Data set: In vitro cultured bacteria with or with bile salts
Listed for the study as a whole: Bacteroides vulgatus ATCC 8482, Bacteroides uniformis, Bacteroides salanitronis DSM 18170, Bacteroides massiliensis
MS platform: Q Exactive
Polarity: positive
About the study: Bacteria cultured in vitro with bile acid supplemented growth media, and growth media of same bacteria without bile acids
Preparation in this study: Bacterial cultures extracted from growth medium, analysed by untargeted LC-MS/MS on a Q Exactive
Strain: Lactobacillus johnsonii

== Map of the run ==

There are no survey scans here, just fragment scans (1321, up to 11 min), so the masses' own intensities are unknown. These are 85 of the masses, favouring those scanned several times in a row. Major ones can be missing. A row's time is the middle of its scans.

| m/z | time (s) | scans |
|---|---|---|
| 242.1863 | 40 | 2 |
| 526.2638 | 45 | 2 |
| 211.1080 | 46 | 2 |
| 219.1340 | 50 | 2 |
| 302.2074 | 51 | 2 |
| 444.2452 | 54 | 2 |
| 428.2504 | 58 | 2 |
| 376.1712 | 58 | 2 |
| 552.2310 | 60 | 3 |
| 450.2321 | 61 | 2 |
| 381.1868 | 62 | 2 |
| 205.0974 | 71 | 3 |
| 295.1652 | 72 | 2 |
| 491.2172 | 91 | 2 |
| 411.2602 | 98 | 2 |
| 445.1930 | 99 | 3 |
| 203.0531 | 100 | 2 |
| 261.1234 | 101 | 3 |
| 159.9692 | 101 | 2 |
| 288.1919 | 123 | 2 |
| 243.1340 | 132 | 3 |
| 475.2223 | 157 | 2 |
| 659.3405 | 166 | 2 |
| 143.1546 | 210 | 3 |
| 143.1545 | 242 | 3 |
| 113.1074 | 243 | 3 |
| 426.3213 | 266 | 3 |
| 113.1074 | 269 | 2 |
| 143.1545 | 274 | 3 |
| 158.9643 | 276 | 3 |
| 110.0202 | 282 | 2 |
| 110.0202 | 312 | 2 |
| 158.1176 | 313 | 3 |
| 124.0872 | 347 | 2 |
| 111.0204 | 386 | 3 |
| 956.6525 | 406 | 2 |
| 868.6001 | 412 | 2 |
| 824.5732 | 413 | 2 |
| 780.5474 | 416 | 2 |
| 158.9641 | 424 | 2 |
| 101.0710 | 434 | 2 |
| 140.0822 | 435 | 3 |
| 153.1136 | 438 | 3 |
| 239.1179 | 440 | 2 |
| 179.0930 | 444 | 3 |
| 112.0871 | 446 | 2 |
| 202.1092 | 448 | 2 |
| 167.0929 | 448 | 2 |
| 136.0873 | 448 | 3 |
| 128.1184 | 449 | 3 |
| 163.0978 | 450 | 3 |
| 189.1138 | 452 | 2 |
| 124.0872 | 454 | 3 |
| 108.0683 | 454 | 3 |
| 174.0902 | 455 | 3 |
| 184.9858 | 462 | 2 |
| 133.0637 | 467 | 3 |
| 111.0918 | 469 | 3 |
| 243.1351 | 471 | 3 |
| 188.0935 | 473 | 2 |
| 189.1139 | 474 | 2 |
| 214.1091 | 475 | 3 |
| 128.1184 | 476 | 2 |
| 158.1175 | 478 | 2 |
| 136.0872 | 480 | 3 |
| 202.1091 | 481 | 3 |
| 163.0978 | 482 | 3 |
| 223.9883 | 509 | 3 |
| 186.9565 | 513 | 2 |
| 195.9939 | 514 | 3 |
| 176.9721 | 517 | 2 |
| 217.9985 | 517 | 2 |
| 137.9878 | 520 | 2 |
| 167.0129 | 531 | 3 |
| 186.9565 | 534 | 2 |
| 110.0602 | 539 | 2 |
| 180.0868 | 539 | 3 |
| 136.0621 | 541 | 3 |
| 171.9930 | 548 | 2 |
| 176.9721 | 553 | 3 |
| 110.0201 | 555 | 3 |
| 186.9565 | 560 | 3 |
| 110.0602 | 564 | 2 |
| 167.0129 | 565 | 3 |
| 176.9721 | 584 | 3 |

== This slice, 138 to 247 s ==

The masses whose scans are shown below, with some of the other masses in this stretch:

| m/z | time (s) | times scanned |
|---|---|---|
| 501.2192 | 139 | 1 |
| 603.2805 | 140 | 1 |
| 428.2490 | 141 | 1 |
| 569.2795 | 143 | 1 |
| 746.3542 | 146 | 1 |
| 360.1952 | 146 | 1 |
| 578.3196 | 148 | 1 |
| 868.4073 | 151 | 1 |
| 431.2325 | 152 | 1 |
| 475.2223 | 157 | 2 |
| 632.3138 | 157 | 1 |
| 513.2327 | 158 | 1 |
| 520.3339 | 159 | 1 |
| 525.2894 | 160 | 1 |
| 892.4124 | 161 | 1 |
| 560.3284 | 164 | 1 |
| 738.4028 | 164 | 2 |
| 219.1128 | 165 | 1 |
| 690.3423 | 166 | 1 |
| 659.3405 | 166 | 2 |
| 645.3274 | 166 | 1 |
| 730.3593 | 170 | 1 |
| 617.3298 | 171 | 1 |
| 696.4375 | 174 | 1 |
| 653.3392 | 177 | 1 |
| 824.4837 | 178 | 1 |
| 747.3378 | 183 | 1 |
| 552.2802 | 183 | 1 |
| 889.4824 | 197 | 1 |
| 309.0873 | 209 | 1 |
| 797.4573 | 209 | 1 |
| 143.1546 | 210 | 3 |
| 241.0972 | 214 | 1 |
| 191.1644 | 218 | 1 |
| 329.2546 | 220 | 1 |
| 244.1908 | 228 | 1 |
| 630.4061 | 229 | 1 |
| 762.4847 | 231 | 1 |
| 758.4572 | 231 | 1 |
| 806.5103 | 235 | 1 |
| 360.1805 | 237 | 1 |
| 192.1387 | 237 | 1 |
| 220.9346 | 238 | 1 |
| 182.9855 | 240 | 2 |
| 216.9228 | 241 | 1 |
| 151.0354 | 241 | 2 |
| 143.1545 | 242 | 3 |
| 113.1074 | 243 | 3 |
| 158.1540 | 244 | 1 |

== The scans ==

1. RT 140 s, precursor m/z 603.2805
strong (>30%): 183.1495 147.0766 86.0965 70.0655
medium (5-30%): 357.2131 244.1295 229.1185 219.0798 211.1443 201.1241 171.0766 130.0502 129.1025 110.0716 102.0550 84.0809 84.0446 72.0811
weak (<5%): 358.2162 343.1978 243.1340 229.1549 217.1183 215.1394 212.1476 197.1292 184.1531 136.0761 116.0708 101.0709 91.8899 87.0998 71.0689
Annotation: C25H43N6O9S+; most likely C25H42N6O9S as [M+H]+. No structure assigned. Class: Polypeptides.

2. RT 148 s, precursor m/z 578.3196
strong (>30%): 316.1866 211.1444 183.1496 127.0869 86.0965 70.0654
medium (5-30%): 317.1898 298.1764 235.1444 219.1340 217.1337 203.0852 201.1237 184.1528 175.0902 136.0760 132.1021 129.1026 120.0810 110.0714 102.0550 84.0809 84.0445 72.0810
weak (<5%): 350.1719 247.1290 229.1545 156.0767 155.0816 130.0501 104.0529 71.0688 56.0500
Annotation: C28H44N5O8+; most likely C28H43N5O8 as [M+H]+. No structure assigned.

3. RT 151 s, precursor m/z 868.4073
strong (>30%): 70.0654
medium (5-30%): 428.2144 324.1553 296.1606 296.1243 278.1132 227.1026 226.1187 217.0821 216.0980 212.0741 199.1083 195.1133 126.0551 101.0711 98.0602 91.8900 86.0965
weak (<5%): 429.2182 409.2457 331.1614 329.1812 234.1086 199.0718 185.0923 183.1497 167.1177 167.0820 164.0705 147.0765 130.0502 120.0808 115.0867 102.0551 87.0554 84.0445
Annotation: Ion formula C37H58N9O15+; adduct and structure open.

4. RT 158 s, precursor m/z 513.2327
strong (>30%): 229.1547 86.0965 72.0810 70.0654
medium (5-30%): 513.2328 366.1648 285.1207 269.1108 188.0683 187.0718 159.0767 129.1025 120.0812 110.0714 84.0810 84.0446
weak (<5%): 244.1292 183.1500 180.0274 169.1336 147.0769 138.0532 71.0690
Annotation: C24H34N4NaO7+; most likely C24H34N4O7 as [M+Na]+. No structure assigned. Class: Carboxylic acids and derivatives. Another ion of the same compound would help confirm this.

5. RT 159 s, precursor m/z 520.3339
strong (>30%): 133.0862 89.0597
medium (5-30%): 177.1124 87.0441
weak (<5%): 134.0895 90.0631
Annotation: [M+NH4]+ of undecaethylene glycol (C22H46O12); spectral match. OCCOCCOCCOCCOCCOCCOCCOCCOCCOCCOCCO. Compound class: Organooxygen compounds.

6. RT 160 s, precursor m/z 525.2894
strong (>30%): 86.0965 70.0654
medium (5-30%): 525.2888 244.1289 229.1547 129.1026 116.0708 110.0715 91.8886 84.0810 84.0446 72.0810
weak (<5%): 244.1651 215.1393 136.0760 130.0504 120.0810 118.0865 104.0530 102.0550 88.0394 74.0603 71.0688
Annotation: Elutes with scan 5, and together they fit one molecule, C22H46O12, as [M+NH4]+ there and [M+Na]+ here. Going by this scan only: Formula only (level 4): C23H39F3N4O6, [M+H]+.

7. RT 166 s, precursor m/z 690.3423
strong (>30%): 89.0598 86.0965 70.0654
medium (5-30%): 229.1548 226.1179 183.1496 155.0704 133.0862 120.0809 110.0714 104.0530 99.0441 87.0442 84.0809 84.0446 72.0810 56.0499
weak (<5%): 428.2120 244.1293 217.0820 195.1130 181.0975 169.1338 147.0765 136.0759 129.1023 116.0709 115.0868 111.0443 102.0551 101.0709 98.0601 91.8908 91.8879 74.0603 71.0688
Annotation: C30H49N7NaO10+; most likely C30H49N7O10 as [M+Na]+. No structure assigned. Another ion of the same compound would help confirm this.

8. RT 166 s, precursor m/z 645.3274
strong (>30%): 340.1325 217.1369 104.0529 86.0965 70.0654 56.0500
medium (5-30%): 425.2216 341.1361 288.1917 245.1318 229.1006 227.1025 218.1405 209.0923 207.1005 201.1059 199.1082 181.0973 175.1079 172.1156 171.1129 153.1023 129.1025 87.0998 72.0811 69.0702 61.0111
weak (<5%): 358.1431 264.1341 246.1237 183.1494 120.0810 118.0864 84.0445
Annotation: C28H49N6O9S+; most likely C28H48N6O9S as [M+H]+. No structure assigned. Class: Polypeptides.

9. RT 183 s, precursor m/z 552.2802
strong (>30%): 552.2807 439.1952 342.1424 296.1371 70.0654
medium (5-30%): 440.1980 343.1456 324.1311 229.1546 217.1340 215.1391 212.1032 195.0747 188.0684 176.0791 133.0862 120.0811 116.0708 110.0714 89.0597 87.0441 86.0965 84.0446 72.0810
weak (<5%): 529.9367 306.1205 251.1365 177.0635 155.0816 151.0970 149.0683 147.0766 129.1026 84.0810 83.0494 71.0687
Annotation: C27H39N5NaO6+; most likely C27H39N5O6 as [M+Na]+. No structure assigned.
Chance of each structure for C27H39N5O6 [M+Na]+: CCC(C)C(NC(=O)C1CCCN1C(=O)C(Cc1ccccc1)NC(=O)CNC(=O)C1CCCN1)C(=O)O (in silico) (0.07) | CCC(C)C(NC(=O)C1CCCN1C(=O)C(Cc1ccccc1)NC(=O)C1CCCN1C(=O)CN)C(=O)O (0.04) | CC(C)CC(NC(=O)C1CCCN1C(=O)C(Cc1ccccc1)NC(=O)CNC(=O)C1CCCN1)C(=O)O (in silico) (0.03) | not listed (0.86)

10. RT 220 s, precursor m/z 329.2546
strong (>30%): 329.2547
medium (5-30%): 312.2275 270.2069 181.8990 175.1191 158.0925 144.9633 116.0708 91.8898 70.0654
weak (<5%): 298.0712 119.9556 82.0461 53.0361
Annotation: C16H33N4O3+; most likely C16H32N4O3 as [M+H]+. No structure assigned.

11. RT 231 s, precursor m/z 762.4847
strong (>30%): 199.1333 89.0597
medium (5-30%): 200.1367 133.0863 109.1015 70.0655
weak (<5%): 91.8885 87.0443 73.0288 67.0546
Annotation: Best ion formula, uncertain: C35H72NO16+.

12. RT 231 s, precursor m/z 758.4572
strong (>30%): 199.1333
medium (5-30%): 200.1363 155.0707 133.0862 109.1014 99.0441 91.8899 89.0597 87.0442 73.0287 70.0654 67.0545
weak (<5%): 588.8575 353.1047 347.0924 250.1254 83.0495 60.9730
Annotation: Small ions: 133.0862 C6H13O3+, 109.1014 C8H13+, 99.0441 C5H7O2+, 89.0597 C4H9O2+, 70.0654 C4H8N+. Possible markers: 89.0597 (polyethylene glycol unit).

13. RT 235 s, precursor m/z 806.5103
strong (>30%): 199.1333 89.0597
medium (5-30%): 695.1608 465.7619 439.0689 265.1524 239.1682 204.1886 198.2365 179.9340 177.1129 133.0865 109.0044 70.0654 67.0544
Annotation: Small ions: 133.0865 C6H13O3+, 89.0597 C4H9O2+, 70.0654 C4H8N+, 67.0544 C5H7+. Possible markers: 89.0597 (polyethylene glycol unit).

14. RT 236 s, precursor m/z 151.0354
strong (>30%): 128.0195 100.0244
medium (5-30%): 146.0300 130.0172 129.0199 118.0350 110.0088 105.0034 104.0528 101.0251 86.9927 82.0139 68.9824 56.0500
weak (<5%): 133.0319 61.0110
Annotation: Likely magnesium adduct ion: MgC5H7N2O2+.

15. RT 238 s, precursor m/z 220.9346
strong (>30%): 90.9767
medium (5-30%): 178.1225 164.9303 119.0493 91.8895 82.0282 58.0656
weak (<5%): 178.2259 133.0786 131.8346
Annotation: Likely inorganic or metal-containing ion.

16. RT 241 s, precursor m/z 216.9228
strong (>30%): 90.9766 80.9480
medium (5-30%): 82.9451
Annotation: Likely salt cluster ion: C2O2ClF3Na3+.

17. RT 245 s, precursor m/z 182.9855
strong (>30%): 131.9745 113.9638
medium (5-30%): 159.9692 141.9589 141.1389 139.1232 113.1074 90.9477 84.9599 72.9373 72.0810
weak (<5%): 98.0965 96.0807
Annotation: Likely inorganic or metal-containing ion.

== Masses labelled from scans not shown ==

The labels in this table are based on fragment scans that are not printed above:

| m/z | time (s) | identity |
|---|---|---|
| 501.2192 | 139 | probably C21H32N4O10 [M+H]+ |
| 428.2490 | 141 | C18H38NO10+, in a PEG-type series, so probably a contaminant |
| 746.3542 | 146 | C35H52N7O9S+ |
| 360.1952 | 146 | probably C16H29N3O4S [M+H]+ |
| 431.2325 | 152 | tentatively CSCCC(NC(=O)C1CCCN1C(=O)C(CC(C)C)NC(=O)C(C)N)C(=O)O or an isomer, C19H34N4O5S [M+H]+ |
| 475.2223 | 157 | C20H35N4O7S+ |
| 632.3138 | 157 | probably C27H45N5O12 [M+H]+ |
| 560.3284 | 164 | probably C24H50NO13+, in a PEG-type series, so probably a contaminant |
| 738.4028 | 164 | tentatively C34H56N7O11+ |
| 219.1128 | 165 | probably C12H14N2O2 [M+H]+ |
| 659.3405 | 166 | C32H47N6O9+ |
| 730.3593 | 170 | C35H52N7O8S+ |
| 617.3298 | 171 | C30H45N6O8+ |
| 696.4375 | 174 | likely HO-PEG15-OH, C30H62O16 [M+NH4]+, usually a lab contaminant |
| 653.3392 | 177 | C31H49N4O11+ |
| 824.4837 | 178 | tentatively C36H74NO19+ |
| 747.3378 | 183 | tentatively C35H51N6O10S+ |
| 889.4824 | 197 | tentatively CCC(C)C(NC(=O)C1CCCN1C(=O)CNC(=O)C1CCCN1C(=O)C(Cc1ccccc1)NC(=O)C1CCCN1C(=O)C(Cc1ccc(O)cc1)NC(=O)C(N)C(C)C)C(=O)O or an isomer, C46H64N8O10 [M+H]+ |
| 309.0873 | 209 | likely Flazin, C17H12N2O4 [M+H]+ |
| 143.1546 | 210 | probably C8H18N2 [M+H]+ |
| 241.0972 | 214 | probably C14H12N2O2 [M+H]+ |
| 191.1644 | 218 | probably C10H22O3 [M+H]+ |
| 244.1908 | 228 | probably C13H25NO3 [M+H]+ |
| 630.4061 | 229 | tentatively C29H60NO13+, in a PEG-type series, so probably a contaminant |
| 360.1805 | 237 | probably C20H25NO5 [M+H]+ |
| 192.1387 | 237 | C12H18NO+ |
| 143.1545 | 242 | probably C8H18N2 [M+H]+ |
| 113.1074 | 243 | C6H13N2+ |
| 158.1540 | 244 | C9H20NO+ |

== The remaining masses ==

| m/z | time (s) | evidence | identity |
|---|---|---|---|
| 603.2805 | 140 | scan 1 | probably C25H42N6O9S [M+H]+ |
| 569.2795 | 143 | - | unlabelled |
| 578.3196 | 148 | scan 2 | probably C28H43N5O8 [M+H]+ |
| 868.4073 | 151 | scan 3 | C37H58N9O15+ |
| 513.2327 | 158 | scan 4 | probably C24H34N4O7 [M+Na]+ |
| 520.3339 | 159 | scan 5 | putatively undecaethylene glycol, C22H46O12 [M+NH4]+, usually a lab contaminant |
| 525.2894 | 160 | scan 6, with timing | probably C23H39F3N4O6 [M+H]+, though it may just be [M+Na]+ of the molecule that gives 520.3339 (putatively undecaethylene glycol), usually a lab contaminant |
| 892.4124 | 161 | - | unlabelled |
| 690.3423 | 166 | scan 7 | probably C30H49N7O10 [M+Na]+ |
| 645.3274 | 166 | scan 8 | probably C28H48N6O9S [M+H]+ |
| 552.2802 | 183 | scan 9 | probably C27H39N5O6 [M+Na]+ |
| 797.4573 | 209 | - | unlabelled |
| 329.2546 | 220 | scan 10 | probably C16H32N4O3 [M+H]+ |
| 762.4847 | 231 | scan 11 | tentatively C35H72NO16+, in a PEG-type series, so probably a contaminant |
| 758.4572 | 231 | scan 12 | unlabelled |
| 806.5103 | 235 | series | likely an ethoxylated polymer, in a series with steps of C2H4O |
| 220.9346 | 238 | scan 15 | probably an inorganic or metal-containing ion |
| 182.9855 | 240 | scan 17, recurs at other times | probably an inorganic or metal-containing ion (perhaps background, or a peak's tail) |
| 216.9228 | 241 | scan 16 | probably a salt cluster ion |
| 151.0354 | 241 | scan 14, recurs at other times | probably a magnesium adduct ion (perhaps background, or a peak's tail) |